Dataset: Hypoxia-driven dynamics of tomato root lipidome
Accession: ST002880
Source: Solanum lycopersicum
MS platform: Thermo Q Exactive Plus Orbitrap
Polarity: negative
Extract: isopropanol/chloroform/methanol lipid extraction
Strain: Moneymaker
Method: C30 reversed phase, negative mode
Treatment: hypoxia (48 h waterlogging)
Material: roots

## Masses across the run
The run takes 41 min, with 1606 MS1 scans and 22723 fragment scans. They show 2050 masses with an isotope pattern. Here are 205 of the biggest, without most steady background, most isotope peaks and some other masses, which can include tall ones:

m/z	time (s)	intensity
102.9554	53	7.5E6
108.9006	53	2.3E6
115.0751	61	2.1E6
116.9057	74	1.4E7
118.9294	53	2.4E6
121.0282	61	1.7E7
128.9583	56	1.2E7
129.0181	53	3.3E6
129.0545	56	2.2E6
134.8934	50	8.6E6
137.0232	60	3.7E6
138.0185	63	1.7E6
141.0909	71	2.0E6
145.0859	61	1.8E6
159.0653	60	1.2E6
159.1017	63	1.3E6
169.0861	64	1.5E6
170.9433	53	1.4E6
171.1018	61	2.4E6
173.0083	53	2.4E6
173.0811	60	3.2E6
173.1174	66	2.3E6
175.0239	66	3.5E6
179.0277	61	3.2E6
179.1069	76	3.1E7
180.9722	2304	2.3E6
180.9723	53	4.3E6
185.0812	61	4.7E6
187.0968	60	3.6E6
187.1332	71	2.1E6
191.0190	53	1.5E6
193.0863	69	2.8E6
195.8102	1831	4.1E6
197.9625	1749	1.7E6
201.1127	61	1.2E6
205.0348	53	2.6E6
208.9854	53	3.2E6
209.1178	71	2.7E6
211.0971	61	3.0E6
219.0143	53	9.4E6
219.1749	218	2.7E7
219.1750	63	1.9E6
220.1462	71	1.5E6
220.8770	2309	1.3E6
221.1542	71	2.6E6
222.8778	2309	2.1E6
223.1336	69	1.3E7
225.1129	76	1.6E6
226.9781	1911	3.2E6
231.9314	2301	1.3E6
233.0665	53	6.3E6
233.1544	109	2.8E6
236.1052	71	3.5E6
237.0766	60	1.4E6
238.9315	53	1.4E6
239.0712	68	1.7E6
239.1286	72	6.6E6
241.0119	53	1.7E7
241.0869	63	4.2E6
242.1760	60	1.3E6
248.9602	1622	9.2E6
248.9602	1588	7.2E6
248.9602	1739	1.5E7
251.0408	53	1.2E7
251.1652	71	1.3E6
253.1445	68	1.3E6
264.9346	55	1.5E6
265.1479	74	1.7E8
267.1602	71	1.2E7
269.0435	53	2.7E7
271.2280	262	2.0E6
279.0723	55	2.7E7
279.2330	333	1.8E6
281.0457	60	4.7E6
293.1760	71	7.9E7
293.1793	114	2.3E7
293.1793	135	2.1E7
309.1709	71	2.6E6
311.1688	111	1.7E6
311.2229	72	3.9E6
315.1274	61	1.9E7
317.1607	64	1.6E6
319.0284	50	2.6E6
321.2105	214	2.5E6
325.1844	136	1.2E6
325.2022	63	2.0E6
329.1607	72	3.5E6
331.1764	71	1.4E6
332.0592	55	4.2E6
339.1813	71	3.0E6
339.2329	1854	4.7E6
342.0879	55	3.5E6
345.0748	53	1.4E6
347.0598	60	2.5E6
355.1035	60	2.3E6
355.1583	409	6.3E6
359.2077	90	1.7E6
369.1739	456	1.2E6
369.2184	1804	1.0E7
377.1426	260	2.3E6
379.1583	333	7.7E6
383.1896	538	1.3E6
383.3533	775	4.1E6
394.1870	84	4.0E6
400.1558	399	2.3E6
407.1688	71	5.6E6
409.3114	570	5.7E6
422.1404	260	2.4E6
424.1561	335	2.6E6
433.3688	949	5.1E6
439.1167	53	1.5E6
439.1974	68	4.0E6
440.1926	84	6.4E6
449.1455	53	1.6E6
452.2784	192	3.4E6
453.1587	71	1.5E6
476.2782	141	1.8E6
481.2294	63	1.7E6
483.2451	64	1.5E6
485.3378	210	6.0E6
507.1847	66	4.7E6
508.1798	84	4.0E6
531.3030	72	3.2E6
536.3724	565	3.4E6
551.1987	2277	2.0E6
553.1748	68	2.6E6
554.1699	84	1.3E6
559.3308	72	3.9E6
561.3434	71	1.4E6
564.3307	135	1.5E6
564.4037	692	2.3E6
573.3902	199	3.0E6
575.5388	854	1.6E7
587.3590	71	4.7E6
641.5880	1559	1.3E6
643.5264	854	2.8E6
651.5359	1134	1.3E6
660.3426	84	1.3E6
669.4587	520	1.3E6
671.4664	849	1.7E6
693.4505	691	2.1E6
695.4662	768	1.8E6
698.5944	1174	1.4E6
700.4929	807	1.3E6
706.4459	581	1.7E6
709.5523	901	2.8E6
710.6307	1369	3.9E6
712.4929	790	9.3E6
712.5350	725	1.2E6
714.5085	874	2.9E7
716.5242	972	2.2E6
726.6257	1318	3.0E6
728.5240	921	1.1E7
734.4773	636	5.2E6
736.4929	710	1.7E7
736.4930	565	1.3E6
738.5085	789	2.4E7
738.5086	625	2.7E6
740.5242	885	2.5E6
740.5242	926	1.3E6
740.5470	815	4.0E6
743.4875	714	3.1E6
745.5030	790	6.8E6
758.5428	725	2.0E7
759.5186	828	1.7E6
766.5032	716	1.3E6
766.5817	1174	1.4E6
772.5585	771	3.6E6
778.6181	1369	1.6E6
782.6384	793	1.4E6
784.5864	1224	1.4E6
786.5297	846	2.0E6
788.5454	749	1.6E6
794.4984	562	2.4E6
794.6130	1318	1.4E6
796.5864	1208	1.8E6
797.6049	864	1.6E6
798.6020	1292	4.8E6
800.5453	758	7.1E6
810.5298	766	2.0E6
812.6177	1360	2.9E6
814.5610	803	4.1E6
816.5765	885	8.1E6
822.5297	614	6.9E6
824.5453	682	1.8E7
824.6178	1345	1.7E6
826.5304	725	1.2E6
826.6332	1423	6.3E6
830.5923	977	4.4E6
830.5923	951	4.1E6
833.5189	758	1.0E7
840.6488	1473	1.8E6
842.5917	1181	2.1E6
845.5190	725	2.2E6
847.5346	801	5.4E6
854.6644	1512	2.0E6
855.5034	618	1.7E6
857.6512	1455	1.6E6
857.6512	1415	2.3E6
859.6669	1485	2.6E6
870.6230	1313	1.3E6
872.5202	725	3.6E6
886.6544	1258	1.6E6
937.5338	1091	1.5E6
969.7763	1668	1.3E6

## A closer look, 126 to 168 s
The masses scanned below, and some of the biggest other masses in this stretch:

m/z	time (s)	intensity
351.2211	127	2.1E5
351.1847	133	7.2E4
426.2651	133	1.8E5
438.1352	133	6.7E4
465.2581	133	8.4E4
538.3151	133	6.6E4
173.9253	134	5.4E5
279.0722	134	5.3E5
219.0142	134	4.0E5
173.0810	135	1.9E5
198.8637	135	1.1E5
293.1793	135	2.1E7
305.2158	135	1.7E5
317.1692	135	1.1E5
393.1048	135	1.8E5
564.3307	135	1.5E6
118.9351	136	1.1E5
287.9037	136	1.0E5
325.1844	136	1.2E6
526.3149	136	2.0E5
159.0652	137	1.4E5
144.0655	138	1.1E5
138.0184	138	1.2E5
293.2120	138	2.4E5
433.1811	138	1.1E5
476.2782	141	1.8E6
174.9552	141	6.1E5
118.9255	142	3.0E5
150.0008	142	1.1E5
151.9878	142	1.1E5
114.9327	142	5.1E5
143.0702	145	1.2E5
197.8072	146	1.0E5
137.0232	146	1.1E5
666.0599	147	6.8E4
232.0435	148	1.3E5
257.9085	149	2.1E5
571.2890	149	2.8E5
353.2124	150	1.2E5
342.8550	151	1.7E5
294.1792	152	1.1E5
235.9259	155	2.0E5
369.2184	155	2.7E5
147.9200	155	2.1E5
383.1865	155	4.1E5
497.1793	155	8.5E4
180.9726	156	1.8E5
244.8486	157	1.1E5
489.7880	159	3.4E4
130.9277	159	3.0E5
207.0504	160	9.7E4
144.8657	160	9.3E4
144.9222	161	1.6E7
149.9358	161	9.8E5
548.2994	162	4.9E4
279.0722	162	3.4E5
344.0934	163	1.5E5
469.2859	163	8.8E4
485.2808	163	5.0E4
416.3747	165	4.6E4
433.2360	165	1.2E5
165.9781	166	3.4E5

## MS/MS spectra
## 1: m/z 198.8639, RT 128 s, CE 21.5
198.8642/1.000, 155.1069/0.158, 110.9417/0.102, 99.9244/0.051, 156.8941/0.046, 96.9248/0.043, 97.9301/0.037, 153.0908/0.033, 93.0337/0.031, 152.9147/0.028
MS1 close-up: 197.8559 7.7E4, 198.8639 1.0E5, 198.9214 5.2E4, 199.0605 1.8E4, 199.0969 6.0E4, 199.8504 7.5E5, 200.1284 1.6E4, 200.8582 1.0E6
Reads as inorganic or metal-containing ion. The spectrum may be mixed.

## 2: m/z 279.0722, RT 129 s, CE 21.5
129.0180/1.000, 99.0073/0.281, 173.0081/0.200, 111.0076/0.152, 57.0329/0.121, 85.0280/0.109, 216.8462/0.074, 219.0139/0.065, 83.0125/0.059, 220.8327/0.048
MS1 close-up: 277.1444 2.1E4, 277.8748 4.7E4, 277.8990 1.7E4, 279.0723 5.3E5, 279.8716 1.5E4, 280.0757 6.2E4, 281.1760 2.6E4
The ion is C10H15O9-.

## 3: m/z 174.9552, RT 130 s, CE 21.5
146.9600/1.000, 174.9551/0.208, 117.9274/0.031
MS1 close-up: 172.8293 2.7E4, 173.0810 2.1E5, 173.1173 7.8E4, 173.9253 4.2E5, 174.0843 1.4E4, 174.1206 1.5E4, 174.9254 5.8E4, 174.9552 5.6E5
Reads as inorganic or metal-containing ion.

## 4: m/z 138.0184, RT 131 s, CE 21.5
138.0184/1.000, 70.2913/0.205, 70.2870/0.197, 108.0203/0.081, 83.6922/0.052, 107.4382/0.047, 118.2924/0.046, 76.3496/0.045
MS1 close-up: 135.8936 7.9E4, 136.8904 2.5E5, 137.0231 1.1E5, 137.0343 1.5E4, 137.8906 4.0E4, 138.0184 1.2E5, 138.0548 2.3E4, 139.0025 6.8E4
Reads as inorganic or metal-containing ion. This scan alone may not settle the call.

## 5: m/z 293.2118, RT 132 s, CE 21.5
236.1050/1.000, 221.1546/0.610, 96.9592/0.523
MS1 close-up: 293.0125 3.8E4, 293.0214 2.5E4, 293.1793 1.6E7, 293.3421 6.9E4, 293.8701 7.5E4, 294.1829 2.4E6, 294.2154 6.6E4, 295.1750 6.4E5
The ion is C18H29O3-. This scan alone may not settle the call. The spectrum may be mixed.

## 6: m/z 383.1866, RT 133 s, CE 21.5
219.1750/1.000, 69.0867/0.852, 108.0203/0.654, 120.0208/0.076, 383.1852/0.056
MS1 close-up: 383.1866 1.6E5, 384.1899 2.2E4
Best ion formula, uncertain: C23H27O5-. This scan alone may not settle the call.

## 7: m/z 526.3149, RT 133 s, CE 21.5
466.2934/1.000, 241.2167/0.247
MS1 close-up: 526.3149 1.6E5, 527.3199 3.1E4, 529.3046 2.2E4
Best ion formula, uncertain: C24H49NO9P-.
Peak formulas, by exact mass:
466.2934: C22H45NO7P- loss of C2H4O2
241.2167: C15H29O2-

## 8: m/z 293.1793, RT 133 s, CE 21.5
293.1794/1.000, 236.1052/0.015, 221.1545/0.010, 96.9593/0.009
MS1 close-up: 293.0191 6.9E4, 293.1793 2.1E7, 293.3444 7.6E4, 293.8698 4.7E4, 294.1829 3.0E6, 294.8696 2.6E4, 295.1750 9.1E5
[M-H]- of C14H30O4S; probably Myristyl sulfate, CCCCCCCCCCCCCCOS(=O)(=O)O or a near isomer. Class: Organic sulfuric acids and derivatives.
Peak formulas, by exact mass:
293.1794: precursor
221.1545: C14H21O2-
96.9593: HO4S-

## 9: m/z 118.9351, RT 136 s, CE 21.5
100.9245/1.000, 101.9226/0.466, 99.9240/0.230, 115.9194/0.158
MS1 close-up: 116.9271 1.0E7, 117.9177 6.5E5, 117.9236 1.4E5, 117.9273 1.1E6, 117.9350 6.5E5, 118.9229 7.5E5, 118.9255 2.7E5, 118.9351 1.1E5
Reads as inorganic or metal-containing ion. This scan alone may not settle the call. The spectrum may be mixed.

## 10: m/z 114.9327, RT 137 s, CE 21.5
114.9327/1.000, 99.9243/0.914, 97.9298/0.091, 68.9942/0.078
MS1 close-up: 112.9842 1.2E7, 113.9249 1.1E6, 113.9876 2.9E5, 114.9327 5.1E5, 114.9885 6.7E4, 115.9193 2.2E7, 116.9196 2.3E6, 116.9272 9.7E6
Reads as inorganic or metal-containing ion. This scan alone may not settle the call.

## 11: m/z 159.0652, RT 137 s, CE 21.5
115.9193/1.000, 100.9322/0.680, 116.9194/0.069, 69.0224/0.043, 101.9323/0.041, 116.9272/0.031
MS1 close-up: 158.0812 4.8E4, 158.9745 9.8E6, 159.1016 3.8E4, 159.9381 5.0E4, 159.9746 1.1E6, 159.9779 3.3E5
Reads as inorganic or metal-containing ion. The spectrum may be mixed.

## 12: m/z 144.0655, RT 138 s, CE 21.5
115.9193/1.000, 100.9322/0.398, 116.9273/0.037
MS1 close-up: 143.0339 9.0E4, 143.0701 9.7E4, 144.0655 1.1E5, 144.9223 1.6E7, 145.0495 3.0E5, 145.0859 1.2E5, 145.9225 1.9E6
Reads as inorganic or metal-containing ion.

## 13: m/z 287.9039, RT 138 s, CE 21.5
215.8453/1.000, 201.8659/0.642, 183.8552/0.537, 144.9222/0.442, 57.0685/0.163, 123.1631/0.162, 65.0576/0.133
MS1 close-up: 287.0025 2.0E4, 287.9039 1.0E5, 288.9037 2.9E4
Reads as inorganic or metal-containing ion.

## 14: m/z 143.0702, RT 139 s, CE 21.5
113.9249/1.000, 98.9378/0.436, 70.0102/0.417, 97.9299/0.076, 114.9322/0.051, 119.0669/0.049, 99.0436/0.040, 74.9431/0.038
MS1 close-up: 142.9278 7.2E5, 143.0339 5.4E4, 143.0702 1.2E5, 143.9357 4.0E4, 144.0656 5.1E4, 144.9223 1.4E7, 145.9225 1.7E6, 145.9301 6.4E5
Reads as inorganic or metal-containing ion. This scan alone may not settle the call. The spectrum may be mixed.

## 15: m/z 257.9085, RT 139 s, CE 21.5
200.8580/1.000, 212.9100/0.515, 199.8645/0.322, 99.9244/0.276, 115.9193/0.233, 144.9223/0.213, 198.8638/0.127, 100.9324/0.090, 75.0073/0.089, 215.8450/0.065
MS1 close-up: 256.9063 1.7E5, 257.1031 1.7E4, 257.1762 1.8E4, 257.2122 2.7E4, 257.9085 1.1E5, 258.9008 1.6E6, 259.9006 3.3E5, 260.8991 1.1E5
Reads as inorganic or metal-containing ion.

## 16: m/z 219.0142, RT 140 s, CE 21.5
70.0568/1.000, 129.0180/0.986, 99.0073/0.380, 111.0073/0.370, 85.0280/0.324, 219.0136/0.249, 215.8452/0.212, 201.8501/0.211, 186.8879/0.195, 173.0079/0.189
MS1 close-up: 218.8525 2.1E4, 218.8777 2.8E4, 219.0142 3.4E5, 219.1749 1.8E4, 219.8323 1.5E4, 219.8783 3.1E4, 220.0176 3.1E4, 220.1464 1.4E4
Best ion formula, uncertain: C7H7O8-.

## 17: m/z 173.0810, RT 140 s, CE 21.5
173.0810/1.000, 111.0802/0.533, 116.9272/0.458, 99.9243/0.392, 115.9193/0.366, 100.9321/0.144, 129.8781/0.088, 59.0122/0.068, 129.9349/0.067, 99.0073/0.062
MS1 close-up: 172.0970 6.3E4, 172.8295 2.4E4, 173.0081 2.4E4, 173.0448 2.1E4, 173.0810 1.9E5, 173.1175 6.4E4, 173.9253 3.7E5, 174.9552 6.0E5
Reads as inorganic or metal-containing ion.

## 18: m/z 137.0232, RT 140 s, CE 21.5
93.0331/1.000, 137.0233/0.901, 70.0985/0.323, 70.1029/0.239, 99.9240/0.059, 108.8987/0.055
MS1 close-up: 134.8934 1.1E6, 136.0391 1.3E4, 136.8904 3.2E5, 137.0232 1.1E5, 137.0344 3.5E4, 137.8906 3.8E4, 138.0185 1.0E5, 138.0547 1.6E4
Reads as inorganic or metal-containing ion. This scan alone may not settle the call. The spectrum may be mixed.

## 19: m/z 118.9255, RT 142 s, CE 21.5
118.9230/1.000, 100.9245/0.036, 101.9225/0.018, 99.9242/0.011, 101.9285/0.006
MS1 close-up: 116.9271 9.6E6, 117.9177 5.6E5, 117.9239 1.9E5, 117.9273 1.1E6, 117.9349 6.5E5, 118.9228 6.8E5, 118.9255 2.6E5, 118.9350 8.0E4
Reads as inorganic or metal-containing ion.

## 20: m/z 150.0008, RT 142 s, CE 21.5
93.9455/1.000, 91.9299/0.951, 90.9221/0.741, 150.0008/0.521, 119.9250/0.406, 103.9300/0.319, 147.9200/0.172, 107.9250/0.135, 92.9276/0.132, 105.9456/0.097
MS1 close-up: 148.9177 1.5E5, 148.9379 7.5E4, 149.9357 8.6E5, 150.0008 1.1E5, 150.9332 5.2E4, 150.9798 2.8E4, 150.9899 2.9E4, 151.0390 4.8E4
Reads as inorganic or metal-containing ion. The spectrum may be mixed.

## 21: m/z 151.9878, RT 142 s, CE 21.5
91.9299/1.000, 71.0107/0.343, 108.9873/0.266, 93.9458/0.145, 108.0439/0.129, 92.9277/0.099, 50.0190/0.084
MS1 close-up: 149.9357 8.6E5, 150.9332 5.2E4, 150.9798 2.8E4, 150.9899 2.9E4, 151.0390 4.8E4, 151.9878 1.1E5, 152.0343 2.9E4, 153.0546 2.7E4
Reads as inorganic or metal-containing ion.

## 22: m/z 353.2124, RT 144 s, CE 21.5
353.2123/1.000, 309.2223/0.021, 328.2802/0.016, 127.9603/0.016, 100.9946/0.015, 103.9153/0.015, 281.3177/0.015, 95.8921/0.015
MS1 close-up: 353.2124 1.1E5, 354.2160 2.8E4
Best ion formula, uncertain: C23H29O3-.

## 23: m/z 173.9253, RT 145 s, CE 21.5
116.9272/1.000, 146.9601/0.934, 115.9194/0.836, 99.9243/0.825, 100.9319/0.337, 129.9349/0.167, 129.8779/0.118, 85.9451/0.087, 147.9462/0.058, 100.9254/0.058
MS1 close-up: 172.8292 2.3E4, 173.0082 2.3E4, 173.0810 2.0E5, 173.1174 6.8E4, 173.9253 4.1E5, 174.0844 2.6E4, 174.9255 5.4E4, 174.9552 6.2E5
Reads as inorganic or metal-containing ion.

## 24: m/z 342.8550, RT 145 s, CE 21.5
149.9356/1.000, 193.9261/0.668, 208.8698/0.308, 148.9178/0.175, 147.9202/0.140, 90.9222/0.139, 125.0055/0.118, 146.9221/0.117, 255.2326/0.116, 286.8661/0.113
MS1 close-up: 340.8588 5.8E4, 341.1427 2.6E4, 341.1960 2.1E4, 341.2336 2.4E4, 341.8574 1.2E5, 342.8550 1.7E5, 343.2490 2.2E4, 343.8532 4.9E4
Reads as inorganic or metal-containing ion.

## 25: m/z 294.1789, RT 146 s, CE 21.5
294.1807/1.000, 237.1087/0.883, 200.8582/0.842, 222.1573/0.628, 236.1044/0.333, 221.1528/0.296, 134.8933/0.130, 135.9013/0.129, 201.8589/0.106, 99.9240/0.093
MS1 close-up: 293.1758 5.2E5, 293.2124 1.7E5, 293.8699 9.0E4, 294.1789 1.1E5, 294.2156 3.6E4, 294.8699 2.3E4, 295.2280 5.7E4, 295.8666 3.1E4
The ion is C17H25O4-. The selected precursor is its M+1 isotope peak. The spectrum may be mixed.

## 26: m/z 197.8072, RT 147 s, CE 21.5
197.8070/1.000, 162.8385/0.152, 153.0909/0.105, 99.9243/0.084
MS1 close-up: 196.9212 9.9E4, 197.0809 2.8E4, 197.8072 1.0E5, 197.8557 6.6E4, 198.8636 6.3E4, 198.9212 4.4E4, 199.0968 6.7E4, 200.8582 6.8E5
Reads as inorganic or metal-containing ion.

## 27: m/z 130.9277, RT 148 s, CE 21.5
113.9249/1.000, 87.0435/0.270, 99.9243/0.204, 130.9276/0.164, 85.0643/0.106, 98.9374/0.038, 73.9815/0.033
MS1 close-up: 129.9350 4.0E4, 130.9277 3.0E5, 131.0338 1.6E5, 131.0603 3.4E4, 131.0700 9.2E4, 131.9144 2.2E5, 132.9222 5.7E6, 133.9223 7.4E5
Reads as inorganic or metal-containing ion.

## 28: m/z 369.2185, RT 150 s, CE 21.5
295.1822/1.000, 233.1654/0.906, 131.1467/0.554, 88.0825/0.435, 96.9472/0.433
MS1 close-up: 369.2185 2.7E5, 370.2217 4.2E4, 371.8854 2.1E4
Best ion formula, uncertain: C22H29N2O3-. This scan alone may not settle the call.
Peak formulas, by exact mass:
295.1822: C19H23N2O- loss of C3H6O2
233.1654: C14H21N2O-

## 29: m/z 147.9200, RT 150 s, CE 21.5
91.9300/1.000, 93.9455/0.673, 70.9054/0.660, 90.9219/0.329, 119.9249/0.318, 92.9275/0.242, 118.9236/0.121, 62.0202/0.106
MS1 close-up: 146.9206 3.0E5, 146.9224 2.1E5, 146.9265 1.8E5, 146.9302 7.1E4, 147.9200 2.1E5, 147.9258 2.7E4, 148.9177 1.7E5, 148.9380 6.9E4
Reads as inorganic or metal-containing ion.

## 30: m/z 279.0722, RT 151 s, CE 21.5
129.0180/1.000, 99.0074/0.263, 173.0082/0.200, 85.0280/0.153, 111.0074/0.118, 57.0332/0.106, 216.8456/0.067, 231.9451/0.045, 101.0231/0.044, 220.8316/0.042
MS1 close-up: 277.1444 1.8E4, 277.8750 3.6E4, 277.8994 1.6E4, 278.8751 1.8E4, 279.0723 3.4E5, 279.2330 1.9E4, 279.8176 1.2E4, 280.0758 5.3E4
The ion is C10H15O9-.

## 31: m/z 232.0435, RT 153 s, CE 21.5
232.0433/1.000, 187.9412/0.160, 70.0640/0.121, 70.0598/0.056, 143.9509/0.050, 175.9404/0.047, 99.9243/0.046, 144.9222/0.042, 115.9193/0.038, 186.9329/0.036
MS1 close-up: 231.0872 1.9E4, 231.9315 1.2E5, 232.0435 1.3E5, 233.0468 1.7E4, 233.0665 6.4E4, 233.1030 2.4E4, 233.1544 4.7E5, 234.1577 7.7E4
Reads as inorganic or metal-containing ion.

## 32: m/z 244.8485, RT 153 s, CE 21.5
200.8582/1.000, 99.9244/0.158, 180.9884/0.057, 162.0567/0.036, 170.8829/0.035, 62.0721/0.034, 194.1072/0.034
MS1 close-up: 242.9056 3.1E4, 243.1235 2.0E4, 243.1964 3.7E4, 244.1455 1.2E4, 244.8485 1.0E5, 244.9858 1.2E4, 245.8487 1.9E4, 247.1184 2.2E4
Reads as inorganic or metal-containing ion. This scan alone may not settle the call.

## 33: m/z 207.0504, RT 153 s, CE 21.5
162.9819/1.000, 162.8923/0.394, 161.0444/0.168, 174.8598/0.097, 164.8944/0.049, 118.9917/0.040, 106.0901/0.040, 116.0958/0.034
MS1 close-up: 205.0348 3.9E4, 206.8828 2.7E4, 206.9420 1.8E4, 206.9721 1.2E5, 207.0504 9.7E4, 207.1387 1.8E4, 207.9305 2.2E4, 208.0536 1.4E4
Reads as inorganic or metal-containing ion. The spectrum may be mixed.

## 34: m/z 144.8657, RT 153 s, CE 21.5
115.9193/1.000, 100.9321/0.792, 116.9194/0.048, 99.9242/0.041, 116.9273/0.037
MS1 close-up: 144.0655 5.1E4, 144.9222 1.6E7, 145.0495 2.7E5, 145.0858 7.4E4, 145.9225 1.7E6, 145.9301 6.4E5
Reads as inorganic or metal-containing ion. The spectrum may be mixed.

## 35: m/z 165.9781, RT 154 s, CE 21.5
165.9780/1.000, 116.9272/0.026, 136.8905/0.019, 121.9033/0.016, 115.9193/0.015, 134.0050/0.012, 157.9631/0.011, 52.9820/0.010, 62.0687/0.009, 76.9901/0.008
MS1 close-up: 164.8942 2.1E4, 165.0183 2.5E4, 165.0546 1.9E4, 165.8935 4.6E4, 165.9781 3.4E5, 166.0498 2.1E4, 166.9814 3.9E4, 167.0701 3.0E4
Reads as inorganic or metal-containing ion.

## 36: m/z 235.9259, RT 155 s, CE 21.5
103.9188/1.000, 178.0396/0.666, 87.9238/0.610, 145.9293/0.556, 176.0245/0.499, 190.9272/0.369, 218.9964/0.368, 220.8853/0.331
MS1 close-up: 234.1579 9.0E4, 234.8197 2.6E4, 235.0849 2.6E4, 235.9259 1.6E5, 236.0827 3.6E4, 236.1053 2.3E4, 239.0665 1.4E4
Reads as inorganic or metal-containing ion.

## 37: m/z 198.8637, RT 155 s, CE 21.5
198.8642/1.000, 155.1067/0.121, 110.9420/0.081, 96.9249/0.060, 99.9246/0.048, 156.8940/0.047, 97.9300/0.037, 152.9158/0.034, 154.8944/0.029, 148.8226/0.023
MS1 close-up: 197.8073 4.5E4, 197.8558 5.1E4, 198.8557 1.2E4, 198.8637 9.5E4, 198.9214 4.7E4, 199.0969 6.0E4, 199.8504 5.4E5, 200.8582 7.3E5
Reads as inorganic or metal-containing ion. The spectrum may be mixed.

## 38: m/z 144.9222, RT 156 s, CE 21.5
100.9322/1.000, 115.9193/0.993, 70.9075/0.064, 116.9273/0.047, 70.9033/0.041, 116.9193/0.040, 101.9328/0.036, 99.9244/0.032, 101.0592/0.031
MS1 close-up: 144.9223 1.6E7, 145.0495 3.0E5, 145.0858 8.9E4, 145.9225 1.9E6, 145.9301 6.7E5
Reads as inorganic or metal-containing ion.

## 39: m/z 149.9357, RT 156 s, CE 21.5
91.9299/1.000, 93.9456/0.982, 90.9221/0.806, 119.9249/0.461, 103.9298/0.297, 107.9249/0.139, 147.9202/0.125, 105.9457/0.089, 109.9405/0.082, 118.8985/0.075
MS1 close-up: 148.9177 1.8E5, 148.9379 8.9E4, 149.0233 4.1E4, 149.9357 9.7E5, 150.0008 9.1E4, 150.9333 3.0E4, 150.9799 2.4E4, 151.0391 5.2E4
Reads as inorganic or metal-containing ion.

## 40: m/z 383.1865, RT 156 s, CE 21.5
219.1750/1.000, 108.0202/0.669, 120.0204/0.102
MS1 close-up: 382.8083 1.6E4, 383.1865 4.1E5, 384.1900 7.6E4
Best ion formula, uncertain: C23H27O5-.
Peak formulas, by exact mass:
219.1750: C15H23O-

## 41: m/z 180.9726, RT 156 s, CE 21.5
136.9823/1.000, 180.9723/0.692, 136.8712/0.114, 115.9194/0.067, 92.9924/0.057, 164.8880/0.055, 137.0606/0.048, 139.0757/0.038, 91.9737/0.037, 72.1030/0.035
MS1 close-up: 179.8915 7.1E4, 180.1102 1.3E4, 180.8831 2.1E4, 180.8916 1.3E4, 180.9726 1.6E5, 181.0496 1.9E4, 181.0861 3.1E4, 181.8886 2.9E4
Reads as inorganic or metal-containing ion.

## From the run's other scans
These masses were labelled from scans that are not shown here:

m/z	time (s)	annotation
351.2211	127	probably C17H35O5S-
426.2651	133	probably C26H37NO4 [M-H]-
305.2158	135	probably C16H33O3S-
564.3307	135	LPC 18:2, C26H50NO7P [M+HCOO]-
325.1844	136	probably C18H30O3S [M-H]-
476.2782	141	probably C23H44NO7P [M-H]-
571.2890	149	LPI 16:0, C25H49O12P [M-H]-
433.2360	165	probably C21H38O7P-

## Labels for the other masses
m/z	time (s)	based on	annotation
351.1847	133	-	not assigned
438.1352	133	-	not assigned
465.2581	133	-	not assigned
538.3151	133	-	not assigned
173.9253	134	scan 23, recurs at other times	probably an inorganic or metal-containing ion (perhaps background, or a peak's tail)
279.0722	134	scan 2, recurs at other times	probably C10H15O9- (perhaps background, or a peak's tail)
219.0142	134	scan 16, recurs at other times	tentatively C7H7O8- (perhaps background, or a peak's tail)
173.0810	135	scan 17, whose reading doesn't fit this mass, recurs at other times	not assigned (perhaps background, or a peak's tail)
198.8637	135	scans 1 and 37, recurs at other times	probably an inorganic or metal-containing ion (perhaps background, or a peak's tail)
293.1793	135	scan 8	likely Myristyl sulfate or an isomer, C14H30O4S [M-H]-, usually a lab contaminant
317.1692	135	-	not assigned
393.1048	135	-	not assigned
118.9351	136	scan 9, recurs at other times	probably an inorganic or metal-containing ion (perhaps background, or a peak's tail)
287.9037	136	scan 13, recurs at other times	probably an inorganic or metal-containing ion (perhaps background, or a peak's tail)
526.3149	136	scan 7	tentatively C24H49NO9P-
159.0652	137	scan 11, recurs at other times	probably an inorganic or metal-containing ion (perhaps background, or a peak's tail)
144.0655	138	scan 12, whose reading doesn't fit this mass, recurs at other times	not assigned (perhaps background, or a peak's tail)
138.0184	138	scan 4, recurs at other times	probably an inorganic or metal-containing ion (perhaps background, or a peak's tail)
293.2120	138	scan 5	probably C18H29O3- (the spectrum may be mixed)
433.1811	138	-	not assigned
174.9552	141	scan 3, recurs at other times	probably an inorganic or metal-containing ion (perhaps background, or a peak's tail)
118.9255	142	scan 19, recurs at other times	probably an inorganic or metal-containing ion (perhaps background, or a peak's tail)
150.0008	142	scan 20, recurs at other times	probably an inorganic or metal-containing ion (perhaps background, or a peak's tail)
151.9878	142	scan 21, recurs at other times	probably an inorganic or metal-containing ion (perhaps background, or a peak's tail)
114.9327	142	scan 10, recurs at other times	probably an inorganic or metal-containing ion (perhaps background, or a peak's tail)
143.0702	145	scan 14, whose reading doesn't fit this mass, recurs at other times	not assigned (perhaps background, or a peak's tail)
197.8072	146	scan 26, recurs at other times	probably an inorganic or metal-containing ion (perhaps background, or a peak's tail)
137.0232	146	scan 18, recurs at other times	probably an inorganic or metal-containing ion (perhaps background, or a peak's tail)
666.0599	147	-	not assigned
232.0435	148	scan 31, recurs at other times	probably an inorganic or metal-containing ion (perhaps background, or a peak's tail)
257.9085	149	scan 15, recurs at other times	probably an inorganic or metal-containing ion (perhaps background, or a peak's tail)
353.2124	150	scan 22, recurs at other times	tentatively C23H29O3- (perhaps background, or a peak's tail)
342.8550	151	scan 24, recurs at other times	probably an inorganic or metal-containing ion (perhaps background, or a peak's tail)
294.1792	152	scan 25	perhaps an isotope peak of C17H25O4-
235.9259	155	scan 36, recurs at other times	probably an inorganic or metal-containing ion (perhaps background, or a peak's tail)
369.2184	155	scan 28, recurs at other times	tentatively C22H29N2O3- (perhaps background, or a peak's tail)
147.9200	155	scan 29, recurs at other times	probably an inorganic or metal-containing ion (perhaps background, or a peak's tail)
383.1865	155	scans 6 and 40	tentatively C23H27O5-
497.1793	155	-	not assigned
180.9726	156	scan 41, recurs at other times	probably an inorganic or metal-containing ion (perhaps background, or a peak's tail)
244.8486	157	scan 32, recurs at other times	probably an inorganic or metal-containing ion (perhaps background, or a peak's tail)
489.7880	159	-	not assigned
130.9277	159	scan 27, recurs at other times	probably an inorganic or metal-containing ion (perhaps background, or a peak's tail)
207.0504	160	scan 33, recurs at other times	probably an inorganic or metal-containing ion (perhaps background, or a peak's tail)
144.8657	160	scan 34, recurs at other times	probably an inorganic or metal-containing ion (perhaps background, or a peak's tail)
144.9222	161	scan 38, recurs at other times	probably an inorganic or metal-containing ion (perhaps background, or a peak's tail)
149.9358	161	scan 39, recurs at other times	probably an inorganic or metal-containing ion (perhaps background, or a peak's tail)
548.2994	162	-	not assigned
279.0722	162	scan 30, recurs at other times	probably C10H15O9- (perhaps background, or a peak's tail)
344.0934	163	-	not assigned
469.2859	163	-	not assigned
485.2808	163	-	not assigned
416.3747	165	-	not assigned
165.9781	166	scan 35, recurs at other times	probably an inorganic or metal-containing ion (perhaps background, or a peak's tail)